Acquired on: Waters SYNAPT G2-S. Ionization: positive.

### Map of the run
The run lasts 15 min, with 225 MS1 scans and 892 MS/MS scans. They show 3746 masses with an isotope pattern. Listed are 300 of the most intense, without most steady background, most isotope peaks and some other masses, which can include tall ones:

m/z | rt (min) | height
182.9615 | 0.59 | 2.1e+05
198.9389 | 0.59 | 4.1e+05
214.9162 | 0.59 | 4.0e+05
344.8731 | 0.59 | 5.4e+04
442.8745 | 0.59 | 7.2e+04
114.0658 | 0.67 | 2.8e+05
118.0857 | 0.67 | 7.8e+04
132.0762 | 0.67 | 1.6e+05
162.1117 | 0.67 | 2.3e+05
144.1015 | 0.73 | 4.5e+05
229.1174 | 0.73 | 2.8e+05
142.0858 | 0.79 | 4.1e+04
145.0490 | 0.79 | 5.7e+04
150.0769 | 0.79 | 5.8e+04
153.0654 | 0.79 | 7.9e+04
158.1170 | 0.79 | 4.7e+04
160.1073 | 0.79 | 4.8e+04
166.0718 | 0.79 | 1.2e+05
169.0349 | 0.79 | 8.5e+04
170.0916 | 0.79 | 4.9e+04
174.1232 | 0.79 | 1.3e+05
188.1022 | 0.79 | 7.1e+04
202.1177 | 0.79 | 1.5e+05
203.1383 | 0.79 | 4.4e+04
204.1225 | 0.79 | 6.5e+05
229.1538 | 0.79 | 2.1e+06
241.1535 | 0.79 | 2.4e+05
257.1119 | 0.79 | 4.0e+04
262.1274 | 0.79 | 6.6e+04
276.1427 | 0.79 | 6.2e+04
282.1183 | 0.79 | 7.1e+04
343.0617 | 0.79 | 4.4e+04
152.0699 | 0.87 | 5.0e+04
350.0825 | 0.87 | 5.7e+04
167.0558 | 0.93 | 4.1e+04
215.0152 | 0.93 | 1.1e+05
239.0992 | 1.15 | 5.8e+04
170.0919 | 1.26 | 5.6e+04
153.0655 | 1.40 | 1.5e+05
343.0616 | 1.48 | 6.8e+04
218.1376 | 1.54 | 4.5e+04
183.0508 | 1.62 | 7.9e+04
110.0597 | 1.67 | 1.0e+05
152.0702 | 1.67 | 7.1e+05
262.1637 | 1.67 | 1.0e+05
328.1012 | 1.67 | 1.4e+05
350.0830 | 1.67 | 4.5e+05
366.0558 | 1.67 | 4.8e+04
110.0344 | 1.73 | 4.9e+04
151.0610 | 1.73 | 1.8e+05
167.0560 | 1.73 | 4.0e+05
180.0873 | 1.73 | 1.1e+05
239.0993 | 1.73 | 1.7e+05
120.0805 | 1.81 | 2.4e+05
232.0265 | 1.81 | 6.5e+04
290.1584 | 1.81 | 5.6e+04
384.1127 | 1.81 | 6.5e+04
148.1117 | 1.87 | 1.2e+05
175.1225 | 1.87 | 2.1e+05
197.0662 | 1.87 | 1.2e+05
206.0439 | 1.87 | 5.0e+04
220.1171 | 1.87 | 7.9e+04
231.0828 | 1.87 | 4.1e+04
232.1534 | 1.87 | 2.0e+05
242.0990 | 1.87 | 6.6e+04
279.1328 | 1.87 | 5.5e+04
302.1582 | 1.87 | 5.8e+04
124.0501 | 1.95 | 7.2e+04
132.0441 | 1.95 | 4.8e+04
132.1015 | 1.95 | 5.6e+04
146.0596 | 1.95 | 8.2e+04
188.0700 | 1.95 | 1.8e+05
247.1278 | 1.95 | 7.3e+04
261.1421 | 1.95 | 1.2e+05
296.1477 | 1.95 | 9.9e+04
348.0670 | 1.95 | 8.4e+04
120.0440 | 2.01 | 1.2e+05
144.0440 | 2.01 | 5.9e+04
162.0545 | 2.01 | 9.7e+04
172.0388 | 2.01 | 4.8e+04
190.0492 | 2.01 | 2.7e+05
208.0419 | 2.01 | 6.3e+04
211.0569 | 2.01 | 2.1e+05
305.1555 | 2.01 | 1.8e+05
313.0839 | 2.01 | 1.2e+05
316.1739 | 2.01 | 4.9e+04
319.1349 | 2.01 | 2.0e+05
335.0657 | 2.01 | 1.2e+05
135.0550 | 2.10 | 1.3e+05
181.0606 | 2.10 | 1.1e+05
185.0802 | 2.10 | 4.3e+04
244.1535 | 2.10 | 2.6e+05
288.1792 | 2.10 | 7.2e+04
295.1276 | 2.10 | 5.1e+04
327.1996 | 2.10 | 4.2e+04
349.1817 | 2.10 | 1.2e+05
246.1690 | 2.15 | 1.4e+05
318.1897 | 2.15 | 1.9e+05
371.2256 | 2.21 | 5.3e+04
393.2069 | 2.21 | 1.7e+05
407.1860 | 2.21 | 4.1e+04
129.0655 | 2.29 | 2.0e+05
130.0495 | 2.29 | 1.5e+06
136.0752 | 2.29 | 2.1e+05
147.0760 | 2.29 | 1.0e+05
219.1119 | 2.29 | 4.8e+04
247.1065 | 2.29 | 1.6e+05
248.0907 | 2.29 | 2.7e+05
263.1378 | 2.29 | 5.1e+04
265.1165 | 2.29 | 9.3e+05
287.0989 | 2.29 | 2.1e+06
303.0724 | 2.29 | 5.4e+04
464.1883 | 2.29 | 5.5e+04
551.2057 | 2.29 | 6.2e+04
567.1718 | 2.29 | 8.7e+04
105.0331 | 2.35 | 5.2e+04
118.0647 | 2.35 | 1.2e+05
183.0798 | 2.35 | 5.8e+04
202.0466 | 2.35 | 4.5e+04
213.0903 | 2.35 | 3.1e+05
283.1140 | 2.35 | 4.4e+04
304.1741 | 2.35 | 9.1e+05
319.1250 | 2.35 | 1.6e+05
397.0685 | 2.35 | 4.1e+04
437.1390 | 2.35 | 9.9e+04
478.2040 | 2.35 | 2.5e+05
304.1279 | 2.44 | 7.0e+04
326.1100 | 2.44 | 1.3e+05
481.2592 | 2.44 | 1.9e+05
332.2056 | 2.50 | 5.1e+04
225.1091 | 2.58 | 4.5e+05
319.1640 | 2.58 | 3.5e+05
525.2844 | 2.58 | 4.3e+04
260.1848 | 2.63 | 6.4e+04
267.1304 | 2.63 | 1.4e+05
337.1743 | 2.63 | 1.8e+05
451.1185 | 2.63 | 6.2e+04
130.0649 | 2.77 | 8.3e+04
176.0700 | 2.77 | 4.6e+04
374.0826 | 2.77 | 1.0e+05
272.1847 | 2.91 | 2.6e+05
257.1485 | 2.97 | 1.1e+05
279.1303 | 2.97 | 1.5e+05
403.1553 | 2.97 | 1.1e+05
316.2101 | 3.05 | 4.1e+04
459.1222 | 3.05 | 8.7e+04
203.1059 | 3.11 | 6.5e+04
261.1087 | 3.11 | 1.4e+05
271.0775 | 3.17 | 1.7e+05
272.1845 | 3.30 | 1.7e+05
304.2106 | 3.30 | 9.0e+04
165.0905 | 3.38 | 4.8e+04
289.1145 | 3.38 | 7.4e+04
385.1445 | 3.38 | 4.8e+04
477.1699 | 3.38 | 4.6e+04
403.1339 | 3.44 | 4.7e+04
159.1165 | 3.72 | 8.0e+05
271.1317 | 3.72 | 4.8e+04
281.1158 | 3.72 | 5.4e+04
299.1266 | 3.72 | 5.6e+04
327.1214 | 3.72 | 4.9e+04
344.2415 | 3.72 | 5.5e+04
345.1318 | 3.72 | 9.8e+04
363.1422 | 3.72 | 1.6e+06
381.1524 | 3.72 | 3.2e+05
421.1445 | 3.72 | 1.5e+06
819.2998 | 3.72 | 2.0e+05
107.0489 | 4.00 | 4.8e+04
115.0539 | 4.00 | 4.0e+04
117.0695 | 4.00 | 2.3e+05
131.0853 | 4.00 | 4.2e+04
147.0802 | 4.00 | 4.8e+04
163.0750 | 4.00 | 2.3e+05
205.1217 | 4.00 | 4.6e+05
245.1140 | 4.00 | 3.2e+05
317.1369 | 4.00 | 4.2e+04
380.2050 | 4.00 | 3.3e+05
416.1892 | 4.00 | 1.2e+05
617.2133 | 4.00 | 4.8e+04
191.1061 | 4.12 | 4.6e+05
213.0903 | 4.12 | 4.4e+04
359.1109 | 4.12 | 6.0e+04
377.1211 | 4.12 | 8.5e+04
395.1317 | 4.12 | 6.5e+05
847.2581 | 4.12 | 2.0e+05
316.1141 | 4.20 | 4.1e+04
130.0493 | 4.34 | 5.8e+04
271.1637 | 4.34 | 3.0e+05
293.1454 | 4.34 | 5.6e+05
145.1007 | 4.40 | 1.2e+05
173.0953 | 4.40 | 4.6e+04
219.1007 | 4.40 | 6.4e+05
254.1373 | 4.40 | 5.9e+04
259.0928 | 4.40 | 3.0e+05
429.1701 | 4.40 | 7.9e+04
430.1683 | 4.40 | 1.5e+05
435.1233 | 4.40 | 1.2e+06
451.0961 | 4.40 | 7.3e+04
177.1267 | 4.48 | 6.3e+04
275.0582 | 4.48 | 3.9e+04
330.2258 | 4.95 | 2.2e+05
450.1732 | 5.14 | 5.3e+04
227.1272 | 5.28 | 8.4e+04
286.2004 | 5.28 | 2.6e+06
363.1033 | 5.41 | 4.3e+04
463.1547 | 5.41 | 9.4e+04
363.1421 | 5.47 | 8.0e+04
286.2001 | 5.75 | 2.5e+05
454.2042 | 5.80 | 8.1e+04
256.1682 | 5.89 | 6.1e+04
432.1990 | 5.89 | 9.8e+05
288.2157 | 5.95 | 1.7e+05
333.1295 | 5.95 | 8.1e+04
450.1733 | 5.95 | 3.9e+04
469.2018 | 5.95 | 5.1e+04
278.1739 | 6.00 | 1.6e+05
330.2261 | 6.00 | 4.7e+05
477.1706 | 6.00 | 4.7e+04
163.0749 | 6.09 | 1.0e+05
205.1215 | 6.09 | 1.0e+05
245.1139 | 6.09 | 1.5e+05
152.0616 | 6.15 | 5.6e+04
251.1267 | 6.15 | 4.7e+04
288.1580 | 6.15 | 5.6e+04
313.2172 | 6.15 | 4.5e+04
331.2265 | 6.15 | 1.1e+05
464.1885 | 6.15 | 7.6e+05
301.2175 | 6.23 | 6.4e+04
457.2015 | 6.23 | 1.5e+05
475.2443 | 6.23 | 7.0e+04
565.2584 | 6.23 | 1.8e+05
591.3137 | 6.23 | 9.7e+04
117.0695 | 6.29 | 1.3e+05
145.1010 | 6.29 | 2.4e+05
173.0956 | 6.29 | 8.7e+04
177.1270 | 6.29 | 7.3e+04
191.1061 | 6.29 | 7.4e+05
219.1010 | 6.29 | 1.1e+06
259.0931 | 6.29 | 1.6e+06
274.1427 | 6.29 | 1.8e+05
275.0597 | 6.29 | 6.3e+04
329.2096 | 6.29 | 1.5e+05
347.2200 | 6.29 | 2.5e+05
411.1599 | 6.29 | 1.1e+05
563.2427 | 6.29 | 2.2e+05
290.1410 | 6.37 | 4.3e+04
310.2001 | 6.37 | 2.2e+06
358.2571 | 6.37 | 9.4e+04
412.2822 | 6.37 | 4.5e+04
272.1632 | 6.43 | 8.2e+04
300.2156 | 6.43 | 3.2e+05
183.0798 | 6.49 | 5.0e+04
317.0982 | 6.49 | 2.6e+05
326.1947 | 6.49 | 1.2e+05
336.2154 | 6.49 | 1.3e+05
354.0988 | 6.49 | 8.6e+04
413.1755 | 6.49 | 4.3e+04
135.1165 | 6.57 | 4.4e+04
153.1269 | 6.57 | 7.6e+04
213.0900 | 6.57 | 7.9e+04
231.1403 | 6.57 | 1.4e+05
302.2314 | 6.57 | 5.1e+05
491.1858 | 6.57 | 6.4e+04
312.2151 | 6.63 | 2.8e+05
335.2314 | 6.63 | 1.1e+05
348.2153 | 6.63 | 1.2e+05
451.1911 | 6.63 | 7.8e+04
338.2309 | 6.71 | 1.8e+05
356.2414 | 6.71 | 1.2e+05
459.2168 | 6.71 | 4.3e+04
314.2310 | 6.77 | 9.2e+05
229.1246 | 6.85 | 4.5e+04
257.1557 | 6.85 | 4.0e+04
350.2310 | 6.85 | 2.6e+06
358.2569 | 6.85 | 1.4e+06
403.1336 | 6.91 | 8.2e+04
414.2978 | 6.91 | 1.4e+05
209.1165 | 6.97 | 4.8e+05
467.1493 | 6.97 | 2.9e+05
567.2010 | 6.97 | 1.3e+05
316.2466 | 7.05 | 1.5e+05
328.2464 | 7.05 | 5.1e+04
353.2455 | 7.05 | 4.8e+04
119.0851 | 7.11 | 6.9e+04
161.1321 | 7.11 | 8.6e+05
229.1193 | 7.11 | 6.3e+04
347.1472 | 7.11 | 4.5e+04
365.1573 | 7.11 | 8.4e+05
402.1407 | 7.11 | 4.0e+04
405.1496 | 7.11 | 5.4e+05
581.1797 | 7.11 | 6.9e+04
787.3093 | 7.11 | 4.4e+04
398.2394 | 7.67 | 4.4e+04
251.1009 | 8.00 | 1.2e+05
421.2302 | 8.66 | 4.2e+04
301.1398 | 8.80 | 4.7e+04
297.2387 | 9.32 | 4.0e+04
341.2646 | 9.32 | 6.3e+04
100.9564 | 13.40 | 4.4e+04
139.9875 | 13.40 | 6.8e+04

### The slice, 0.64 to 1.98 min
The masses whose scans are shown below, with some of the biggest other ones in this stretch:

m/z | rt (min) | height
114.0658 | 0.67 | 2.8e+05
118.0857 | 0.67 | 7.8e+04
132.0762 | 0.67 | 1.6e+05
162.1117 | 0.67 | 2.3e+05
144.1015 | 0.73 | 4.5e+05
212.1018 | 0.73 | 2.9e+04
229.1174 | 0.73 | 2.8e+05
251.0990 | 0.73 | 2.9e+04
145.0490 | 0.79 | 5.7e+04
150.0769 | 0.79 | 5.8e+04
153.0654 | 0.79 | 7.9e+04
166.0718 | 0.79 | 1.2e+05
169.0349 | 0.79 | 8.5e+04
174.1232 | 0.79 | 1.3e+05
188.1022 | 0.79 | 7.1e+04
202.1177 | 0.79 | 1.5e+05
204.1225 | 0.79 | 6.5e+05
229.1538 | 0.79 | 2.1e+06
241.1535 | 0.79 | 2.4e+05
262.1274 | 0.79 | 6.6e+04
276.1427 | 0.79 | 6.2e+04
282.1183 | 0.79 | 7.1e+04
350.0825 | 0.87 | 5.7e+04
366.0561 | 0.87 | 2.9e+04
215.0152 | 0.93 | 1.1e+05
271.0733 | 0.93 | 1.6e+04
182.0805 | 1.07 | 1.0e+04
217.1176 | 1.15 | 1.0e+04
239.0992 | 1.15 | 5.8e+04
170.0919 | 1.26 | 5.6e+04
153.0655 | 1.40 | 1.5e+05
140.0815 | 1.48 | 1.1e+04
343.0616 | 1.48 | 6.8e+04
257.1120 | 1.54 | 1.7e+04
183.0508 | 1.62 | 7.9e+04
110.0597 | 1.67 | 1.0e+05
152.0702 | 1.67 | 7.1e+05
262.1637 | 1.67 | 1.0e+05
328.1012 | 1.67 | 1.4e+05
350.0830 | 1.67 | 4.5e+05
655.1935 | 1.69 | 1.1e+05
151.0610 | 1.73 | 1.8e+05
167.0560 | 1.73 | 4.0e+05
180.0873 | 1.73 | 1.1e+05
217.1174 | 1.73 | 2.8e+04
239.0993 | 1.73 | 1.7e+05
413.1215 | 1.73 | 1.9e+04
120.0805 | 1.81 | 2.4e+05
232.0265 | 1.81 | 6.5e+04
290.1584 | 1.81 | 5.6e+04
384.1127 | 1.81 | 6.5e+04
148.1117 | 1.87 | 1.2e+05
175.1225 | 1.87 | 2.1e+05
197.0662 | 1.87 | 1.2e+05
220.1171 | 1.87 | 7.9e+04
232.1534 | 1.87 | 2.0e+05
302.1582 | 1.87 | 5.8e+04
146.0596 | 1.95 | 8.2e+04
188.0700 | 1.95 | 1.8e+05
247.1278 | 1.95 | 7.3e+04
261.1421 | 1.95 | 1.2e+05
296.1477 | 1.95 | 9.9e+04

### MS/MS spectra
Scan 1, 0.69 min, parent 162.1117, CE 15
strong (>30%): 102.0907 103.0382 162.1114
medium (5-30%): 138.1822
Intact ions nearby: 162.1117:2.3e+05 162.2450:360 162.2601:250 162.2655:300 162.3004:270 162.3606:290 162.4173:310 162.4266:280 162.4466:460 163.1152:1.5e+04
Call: Ion formula C7H16NO3+; adduct and structure open. Estimated probability 0.95.
Annotated peaks: 102.0907 C5H12NO+ (loss of C2H4O2); 103.0382 C4H7O3+ (loss of C3H9N); 162.1114 C7H16NO3+ precursor

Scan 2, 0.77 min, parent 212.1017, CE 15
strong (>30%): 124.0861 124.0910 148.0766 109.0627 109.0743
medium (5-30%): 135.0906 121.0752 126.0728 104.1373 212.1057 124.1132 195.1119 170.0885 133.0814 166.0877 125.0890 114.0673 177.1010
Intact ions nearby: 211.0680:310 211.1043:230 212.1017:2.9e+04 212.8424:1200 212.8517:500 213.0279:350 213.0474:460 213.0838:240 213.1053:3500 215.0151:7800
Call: Ion formula C9H14N3O3+; adduct and structure open. This scan alone may not settle the call.

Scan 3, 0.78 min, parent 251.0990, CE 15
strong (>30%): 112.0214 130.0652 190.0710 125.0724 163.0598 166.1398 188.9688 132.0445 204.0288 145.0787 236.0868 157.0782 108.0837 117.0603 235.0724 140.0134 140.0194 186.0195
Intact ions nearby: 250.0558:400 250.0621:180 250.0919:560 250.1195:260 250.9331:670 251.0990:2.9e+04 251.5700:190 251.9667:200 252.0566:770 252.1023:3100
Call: Tentative composition C10H16N2NaO4+. Another ion of the same compound would help confirm this.

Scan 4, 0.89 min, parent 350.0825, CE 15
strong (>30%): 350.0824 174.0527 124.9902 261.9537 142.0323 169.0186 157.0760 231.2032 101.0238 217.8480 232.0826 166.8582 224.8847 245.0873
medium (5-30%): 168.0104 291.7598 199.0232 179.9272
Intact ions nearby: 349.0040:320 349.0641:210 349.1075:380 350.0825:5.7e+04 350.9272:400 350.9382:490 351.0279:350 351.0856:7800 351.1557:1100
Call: Losses from the precursor: C6H8O6 to 174.0527. Low-mass fragments fit 101.0238 C4H5O3+.

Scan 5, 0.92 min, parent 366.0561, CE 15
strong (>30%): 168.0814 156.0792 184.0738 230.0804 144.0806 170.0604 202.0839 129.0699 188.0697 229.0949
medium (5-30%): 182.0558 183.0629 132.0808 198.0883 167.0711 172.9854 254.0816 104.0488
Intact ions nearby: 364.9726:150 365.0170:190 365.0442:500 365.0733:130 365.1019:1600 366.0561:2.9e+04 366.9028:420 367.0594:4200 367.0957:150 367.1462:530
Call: Low-mass fragments fit 132.0808 C9H10N+, 129.0699 C10H9+.

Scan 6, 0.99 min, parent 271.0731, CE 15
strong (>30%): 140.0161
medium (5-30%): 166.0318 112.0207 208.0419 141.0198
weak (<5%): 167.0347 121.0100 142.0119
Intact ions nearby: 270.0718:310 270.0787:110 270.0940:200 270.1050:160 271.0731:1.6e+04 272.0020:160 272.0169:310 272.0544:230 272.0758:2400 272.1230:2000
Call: C11H15N2O4S+; most likely C11H14N2O4S as [M+H]+. No structure assigned. Estimated probability 0.92. Likely class: Carboxylic acids and derivatives.
Possible structures for C11H14N2O4S [M+H]+ (probability): 0.62 3-(Cystein-S-yl)paracetamol, CC(=O)Nc1ccc(O)c(SCC(N)C(=O)O)c1; 0.38 none of these
Annotated peaks: 112.0207 C5H6NS+; 121.0100 C7H5S+; 140.0161 C6H6NOS+; 166.0318 C8H8NOS+; 208.0419 C10H10NO2S+ (loss of CH5NO2)

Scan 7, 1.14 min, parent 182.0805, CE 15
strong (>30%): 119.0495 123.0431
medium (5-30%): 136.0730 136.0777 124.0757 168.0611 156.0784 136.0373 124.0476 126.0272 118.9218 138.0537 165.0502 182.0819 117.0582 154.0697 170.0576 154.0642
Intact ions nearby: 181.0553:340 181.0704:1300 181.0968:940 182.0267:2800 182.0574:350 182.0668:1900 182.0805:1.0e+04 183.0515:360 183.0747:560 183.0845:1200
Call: Ion formula C9H12NO3+; adduct and structure open. Estimated probability 0.99. Likely class: Carboxylic acids and derivatives.
Possible structures for C9H11NO3 [M+H]+ (probability): 0.25 Tyrosine, NC(Cc1ccc(O)cc1)C(=O)O; 0.06 o-Tyrosine, NC(Cc1ccccc1O)C(=O)O; 0.04 NC(C=C1C=CC(O)=CC1)C(=O)O; 0.65 none of these
Annotated peaks: 119.0495 C8H7O+ (loss of CH5NO2); 123.0431 C7H7O2+ (loss of C2H5NO); 124.0757 C7H10NO+ (loss of C2H2O2); 138.0537 C7H8NO2+ (loss of C2H4O); 182.0819 C9H12NO3+ precursor

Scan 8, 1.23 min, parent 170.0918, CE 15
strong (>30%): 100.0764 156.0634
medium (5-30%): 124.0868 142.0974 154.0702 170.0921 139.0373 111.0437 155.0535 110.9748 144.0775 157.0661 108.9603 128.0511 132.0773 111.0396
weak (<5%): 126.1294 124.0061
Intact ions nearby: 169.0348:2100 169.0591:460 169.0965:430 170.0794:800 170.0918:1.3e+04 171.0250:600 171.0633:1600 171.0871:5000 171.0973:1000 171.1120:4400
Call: C7H12N3O2+; most likely C7H11N3O2 as [M+H]+. No structure assigned. Estimated probability 0.91.
Possible structures for C7H11N3O2 [M+H]+ (probability): 0.08 c1nc(CN2CCOCC2)no1 (in silico); 0.05 1-(1,2,4-oxadiazol-3-ylmethyl)pyrrolidin-3-ol, OC1CCN(Cc2ncon2)C1; 0.87 none of these
Annotated peaks: 100.0764 C5H10NO+ (loss of C2H2N2O); 111.0437 C6H7O2+ (loss of CH5N3); 124.0868 C6H10N3+ (loss of CH2O2); 132.0773 C4H10N3O2+ (loss of C3H2); 142.0974 C6H12N3O+ (loss of CO); 144.0775 C5H10N3O2+ (loss of C2H2); 170.0921 C7H12N3O2+ precursor

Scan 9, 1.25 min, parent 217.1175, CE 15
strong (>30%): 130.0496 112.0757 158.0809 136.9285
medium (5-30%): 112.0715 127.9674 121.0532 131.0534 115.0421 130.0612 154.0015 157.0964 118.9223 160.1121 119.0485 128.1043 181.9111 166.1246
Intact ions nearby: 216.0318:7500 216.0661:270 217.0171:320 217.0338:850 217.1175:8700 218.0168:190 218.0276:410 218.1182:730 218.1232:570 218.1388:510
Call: Tentative composition C9H17N2O4+. Estimated probability 0.60.
Annotated peaks: 112.0757 C6H10NO+; 119.0485 C8H7O+; 130.0496 C5H8NO3+ (loss of C4H9NO); 157.0964 C7H13N2O2+ (loss of C2H4O2); 158.0809 C7H12NO3+ (loss of C2H5NO)

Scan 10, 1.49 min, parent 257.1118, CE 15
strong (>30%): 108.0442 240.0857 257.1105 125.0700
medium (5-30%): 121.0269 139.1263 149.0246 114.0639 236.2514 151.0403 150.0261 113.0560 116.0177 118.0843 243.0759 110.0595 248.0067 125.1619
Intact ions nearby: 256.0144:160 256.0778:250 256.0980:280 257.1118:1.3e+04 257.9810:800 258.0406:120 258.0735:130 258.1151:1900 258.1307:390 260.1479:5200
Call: Tentative composition C11H17N2O5+. Estimated probability 0.58.
Possible structures for C11H16N2O5 [M+H]+ (probability): 0.44 1-(beta-Ribofuranosyl)-1,4-dihydronicotinamide, NC(=O)C1=CN(C2OC(CO)C(O)C2O)C=CC1; 0.03 NC(=O)C1=CN(C2OC(CO)C(O)C2O)CC=C1; 0.53 none of these
Annotated peaks: 108.0442 C6H6NO+; 110.0595 C6H8NO+; 125.0700 C6H9N2O+; 149.0246 C8H5O3+; 151.0403 C8H7O3+; 240.0857 C11H14NO5+ (loss of NH3); 257.1105 C11H17N2O5+ precursor

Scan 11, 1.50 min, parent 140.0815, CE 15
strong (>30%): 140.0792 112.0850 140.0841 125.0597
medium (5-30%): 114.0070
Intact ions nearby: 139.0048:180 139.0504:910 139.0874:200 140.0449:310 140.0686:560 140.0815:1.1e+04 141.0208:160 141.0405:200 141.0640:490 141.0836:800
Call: Tentative composition C6H10N3O+.

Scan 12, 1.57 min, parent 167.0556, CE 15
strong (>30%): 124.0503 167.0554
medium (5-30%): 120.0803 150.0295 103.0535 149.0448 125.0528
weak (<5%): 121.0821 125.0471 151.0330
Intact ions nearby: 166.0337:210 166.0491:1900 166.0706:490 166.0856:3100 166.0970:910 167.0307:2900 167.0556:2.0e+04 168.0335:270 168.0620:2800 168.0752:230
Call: C6H7N4O2+; most likely C6H6N4O2 as [M+H]+. No structure assigned. Estimated probability 1.00. Likely class: Imidazopyrimidines.
Possible structures for C6H6N4O2 [M+H]+ (probability): 0.49 7-methylxanthine, Cn1cnc2nc(O)nc(O)c21; 0.07 3-Methylxanthine, Cn1c(=O)[nH]c(=O)c2[nH]cnc21; 0.04 9-Methylxanthine, Cn1cnc2c(=O)[nH]c(=O)[nH]c21; 0.40 none of these
Annotated peaks: 124.0503 C5H6N3O+ (loss of HNCO); 149.0448 C6H5N4O+ (loss of H2O); 150.0295 C6H4N3O2+ (loss of NH3); 167.0554 C6H7N4O2+ precursor

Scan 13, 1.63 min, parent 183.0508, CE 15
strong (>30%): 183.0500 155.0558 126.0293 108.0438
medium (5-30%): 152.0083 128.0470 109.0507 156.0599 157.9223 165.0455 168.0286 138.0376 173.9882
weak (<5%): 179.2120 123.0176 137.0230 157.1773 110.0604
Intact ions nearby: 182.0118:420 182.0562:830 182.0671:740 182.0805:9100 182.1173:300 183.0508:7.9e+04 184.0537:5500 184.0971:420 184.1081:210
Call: C6H7N4O3+; most likely C6H6N4O3 as [M+H]+. No structure assigned. Estimated probability 0.92. Likely class: Imidazopyrimidines.
Possible structures for C6H6N4O3 [M+H]+ (probability): 0.34 1-methyluric acid, Cn1c(=O)[nH]c2[nH]c(=O)[nH]c2c1=O; 0.28 3-methyl-4,9-dihydropurine-2,6,8-trione, CN1C(=O)NC(=O)C2=NC(=O)NC21; 0.17 CN1C(=O)NC(=N)C(=NC=O)C1=O; 0.08 2-methoxy-7,9-dihydro-1H-purine-6,8-dione, COc1nc2[nH]c(=O)[nH]c2c(=O)[nH]1; 0.13 none of these
Annotated peaks: 109.0507 C4H5N4+ (loss of C2H2O3); 123.0176 C5H3N2O2+ (loss of CH4N2O); 126.0293 C4H4N3O2+ (loss of C2H3NO); 128.0470 C4H6N3O2+ (loss of C2HNO); 155.0558 C5H7N4O2+ (loss of CO); 183.0500 C6H7N4O3+ precursor

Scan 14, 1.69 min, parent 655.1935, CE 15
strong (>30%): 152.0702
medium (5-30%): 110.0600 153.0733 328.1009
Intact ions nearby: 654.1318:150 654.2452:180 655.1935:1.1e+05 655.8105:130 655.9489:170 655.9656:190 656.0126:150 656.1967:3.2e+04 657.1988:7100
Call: Ion formula C28H35N2O16+; adduct and structure open. Estimated probability 0.99. Likely class: Organooxygen compounds.
Annotated peaks: 110.0600 C6H8NO+; 152.0702 C8H10NO2+

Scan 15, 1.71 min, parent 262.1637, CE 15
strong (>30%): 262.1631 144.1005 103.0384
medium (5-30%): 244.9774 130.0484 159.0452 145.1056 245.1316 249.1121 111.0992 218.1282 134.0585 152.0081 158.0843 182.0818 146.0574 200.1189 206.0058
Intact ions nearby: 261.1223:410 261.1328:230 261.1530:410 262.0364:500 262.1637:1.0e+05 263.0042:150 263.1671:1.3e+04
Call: Low-mass fragments fit 103.0384 C4H7O3+.

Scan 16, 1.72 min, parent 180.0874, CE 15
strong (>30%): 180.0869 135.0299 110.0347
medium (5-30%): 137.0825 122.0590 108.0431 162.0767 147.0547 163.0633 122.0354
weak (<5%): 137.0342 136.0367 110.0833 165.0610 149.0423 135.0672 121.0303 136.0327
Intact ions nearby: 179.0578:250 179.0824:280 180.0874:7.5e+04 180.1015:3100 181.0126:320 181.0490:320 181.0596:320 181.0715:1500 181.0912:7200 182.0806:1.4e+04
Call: C7H10N5O+; most likely C7H9N5O as [M+H]+. No structure assigned. Estimated probability 0.95.
Possible structures for C7H9N5O [M+H]+ (probability): 0.32 CN(C)c1nc2nc[nH]c2c(=O)[nH]1; 0.68 none of these
Annotated peaks: 110.0347 C4H4N3O+ (loss of C3H6N2); 122.0354 C5H4N3O+ (loss of C2H6N2); 135.0299 C5H3N4O+ (loss of C2H7N); 135.0672 C6H7N4+ (loss of CH3NO); 137.0825 C6H9N4+ (loss of HNCO); 162.0767 C7H8N5+ (loss of H2O); 180.0869 C7H10N5O+ precursor

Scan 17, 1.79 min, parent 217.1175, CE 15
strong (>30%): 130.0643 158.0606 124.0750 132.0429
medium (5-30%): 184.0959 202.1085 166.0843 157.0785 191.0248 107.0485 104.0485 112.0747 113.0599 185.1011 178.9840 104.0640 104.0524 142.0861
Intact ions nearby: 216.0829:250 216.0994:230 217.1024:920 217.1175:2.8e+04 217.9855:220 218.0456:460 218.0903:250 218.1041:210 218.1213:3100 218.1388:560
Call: Tentative composition C9H17N2O4+. Another ion of the same compound would help confirm this.

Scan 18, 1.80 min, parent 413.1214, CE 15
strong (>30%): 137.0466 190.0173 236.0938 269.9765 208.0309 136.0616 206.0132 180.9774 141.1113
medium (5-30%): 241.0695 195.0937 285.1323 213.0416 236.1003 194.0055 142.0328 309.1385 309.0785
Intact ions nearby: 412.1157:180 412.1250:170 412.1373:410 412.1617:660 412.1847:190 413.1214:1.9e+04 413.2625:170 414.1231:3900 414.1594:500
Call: C15H21N6O6S+; most likely C15H20N6O6S as [M+H]+. No structure assigned. This scan alone may not settle the call. Estimated probability 0.91.
Possible structures for C15H20N6O6S [M+H]+ (probability): 0.20 CC(=O)NC(CSCC1OC(n2cnc3c(N)ncnc32)C(O)C1O)C(=O)O (in silico); 0.80 none of these
Annotated peaks: 137.0466 C5H5N4O+; 142.0328 C6H8NOS+; 195.0937 C10H15N2S+; 236.1003 C6H14N5O5+; 309.0785 C11H13N6O3S+; 309.1385 C14H21N4O2S+

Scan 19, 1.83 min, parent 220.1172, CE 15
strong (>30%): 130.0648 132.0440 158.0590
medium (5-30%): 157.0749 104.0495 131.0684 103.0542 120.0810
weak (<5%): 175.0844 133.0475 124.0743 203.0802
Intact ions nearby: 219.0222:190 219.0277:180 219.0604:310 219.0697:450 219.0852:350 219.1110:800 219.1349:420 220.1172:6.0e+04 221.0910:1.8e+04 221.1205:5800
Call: Likely pantothenic acid, CC(C)(CO)C(O)C(=O)NCCC(=O)O (C9H17NO5, [M+H]+). Estimated probability 0.80.
Possible structures for C9H17NO5 [M+H]+ (probability): 0.80 pantothenic acid, CC(C)(CO)C(O)C(=O)NCCC(=O)O; 0.03 3-[(2,4-dihydroxy-4-methylpentanoyl)amino]propanoic acid, CC(C)(O)CC(O)C(=O)NCCC(=O)O; 0.17 none of these
Annotated peaks: 103.0542 C8H7+; 104.0495 C7H6N+; 120.0810 C8H10N+; 130.0648 C9H8N+; 132.0440 C8H6NO+

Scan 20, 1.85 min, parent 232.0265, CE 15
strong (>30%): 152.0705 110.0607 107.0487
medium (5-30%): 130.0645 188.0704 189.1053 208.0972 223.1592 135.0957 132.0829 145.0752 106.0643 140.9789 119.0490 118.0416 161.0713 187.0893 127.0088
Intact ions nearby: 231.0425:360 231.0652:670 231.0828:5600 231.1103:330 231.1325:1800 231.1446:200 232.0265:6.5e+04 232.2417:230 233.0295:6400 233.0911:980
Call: Tentatively Paracetamol sulfate, CC(=O)Nc1ccc(OS(=O)(=O)O)cc1 (C8H9NO5S, [M+H]+). Estimated probability 0.61. Likely class: Organic sulfuric acids and derivatives.
Possible structures for C8H9NO5S [M+H]+ (probability): 0.61 Paracetamol sulfate, CC(=O)Nc1ccc(OS(=O)(=O)O)cc1; 0.07 2-Hydroxyacetanilide sulfate, CC(=O)Nc1ccccc1OS(=O)(=O)O; 0.04 (3-acetamidophenyl) hydrogen sulfate, CC(=O)Nc1cccc(OS(=O)(=O)O)c1; 0.28 none of these
Annotated peaks: 106.0643 C7H8N+; 107.0487 C7H7O+; 110.0607 C6H8NO+; 119.0490 C8H7O+; 152.0705 C8H10NO2+ (loss of SO3)

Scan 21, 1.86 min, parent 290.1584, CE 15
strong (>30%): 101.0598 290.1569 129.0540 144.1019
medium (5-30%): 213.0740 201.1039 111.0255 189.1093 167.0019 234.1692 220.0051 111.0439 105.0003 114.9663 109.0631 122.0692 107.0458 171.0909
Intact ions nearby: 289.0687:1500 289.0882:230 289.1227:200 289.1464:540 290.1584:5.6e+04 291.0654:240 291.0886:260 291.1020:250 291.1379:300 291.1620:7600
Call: Losses from the precursor: C6H10O4 to 144.1019.

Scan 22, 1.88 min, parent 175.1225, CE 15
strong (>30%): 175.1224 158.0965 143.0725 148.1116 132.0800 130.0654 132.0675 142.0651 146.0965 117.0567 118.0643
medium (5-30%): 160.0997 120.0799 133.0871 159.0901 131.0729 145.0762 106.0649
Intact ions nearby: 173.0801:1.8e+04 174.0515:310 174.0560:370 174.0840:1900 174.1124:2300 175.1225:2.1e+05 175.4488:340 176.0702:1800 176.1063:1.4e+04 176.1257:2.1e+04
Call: C11H15N2+; most likely C11H14N2 as [M+H]+. No structure assigned. Estimated probability 0.84.
Annotated peaks: 106.0649 C7H8N+ (loss of C4H7N); 118.0643 C8H8N+ (loss of C3H7N); 120.0799 C8H10N+ (loss of C3H5N); 130.0654 C9H8N+ (loss of C2H7N); 132.0800 C9H10N+ (loss of C2H5N); 146.0965 C10H12N+ (loss of CH3N); 148.1116 C10H14N+ (loss of HCN); 158.0965 C11H12N+ (loss of NH3); 175.1224 C11H15N2+ precursor

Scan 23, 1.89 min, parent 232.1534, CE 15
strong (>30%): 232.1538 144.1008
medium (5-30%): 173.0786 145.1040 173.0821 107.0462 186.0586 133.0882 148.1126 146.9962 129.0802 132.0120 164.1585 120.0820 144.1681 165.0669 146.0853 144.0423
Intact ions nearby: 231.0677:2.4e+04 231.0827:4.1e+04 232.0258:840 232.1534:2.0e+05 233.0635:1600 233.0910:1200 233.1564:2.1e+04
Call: Tentative composition C11H22NO4+. Estimated probability 0.69.
Annotated peaks: 120.0820 C8H10N+; 144.1008 C7H14NO2+ (loss of C4H8O2); 148.1126 C10H14N+; 173.0821 C8H13O4+ (loss of C3H9N); 232.1538 C11H22NO4+ precursor

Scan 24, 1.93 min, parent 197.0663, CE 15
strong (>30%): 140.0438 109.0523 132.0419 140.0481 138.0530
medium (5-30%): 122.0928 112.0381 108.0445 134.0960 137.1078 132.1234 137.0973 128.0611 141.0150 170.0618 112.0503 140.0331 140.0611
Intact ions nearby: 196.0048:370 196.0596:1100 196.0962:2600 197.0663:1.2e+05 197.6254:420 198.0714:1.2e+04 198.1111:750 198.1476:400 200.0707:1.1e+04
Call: Tentative composition C7H9N4O3+. Some main peaks are unassigned, so the spectrum may be mixed.

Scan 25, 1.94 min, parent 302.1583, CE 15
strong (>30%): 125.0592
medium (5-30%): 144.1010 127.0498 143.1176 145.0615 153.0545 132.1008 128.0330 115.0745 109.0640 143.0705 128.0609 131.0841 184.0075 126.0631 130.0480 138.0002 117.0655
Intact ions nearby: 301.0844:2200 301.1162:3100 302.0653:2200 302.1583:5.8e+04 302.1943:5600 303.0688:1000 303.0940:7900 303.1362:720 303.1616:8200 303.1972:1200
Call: Tentative composition C14H24NO6+. This scan alone may not settle the call. Estimated probability 0.88.
Annotated peaks: 109.0640 C7H9O+; 115.0745 C6H11O2+; 125.0592 C7H9O2+; 128.0330 C5H6NO3+; 132.1008 C6H14NO2+; 143.0705 C7H11O3+; 144.1010 C7H14NO2+; 153.0545 C8H9O3+

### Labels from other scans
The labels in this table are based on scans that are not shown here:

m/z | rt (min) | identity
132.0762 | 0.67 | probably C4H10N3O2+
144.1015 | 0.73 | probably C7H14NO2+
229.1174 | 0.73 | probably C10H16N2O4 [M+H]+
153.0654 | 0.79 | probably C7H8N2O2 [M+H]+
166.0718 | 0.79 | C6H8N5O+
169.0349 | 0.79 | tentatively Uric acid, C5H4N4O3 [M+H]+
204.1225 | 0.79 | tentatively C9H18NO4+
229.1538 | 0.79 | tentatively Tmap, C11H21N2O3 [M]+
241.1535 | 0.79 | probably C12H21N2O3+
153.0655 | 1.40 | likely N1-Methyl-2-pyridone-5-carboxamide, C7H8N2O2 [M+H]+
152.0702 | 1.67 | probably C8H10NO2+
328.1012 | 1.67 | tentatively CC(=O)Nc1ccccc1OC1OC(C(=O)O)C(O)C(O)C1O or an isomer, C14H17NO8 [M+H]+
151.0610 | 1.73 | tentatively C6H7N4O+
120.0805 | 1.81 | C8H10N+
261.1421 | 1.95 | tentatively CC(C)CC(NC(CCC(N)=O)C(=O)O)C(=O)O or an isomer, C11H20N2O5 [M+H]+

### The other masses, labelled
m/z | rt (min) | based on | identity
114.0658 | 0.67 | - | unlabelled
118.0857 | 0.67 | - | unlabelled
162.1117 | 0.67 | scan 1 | C7H16NO3+
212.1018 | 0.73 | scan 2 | probably C9H14N3O3+
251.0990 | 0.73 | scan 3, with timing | probably [M+Na]+ of the molecule that gives 229.1174 (C10H16N2O4)
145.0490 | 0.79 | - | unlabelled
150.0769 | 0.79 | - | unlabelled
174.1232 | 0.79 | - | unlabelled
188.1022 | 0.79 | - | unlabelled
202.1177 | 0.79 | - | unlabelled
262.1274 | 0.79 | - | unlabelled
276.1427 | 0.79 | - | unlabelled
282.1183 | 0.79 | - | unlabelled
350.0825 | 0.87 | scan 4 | unlabelled
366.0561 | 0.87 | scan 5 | unlabelled
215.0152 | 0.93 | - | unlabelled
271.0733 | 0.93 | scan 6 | probably C11H14N2O4S [M+H]+
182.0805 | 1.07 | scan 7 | C9H12NO3+
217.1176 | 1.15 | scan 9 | tentatively C9H17N2O4+
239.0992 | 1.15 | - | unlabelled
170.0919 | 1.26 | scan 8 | probably C7H11N3O2 [M+H]+
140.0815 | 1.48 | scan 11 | tentatively C6H10N3O+
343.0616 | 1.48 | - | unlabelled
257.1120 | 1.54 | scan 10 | tentatively C11H17N2O5+
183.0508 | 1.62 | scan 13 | probably C6H6N4O3 [M+H]+
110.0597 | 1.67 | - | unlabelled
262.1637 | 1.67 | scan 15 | unlabelled
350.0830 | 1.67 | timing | probably [M+Na]+ of the molecule that gives 328.1012 (tentatively CC(=O)Nc1ccccc1OC1OC(C(=O)O)C(O)C(O)C1O or an isomer)
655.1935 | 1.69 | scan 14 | C28H35N2O16+
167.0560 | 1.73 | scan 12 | probably C6H6N4O2 [M+H]+
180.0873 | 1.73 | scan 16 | probably C7H9N5O [M+H]+
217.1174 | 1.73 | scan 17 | tentatively C9H17N2O4+
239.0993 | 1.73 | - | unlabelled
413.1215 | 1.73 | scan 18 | probably C15H20N6O6S [M+H]+
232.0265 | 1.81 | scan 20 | tentatively Paracetamol sulfate, C8H9NO5S [M+H]+
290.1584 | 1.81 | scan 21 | unlabelled
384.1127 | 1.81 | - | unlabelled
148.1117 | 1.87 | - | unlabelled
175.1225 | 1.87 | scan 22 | probably C11H14N2 [M+H]+
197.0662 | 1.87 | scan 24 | tentatively C7H9N4O3+ (the spectrum may be mixed)
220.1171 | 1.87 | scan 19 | likely pantothenic acid, C9H17NO5 [M+H]+
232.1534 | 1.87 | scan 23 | tentatively C11H22NO4+
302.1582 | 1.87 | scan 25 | tentatively C14H24NO6+
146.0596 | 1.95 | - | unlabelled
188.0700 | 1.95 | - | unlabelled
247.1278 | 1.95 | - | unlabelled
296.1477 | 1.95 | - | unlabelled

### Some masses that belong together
- At 0.73 min, 2 masses probably come from one molecule, C10H16N2O4: 229.1174 [M+H]+ and 251.0990 [M+Na]+.
- At 1.67 min, 2 masses probably come from one molecule, tentatively CC(=O)Nc1ccccc1OC1OC(C(=O)O)C(O)C(O)C1O or an isomer (C14H17NO8): 328.1012 [M+H]+ and 350.0830 [M+Na]+.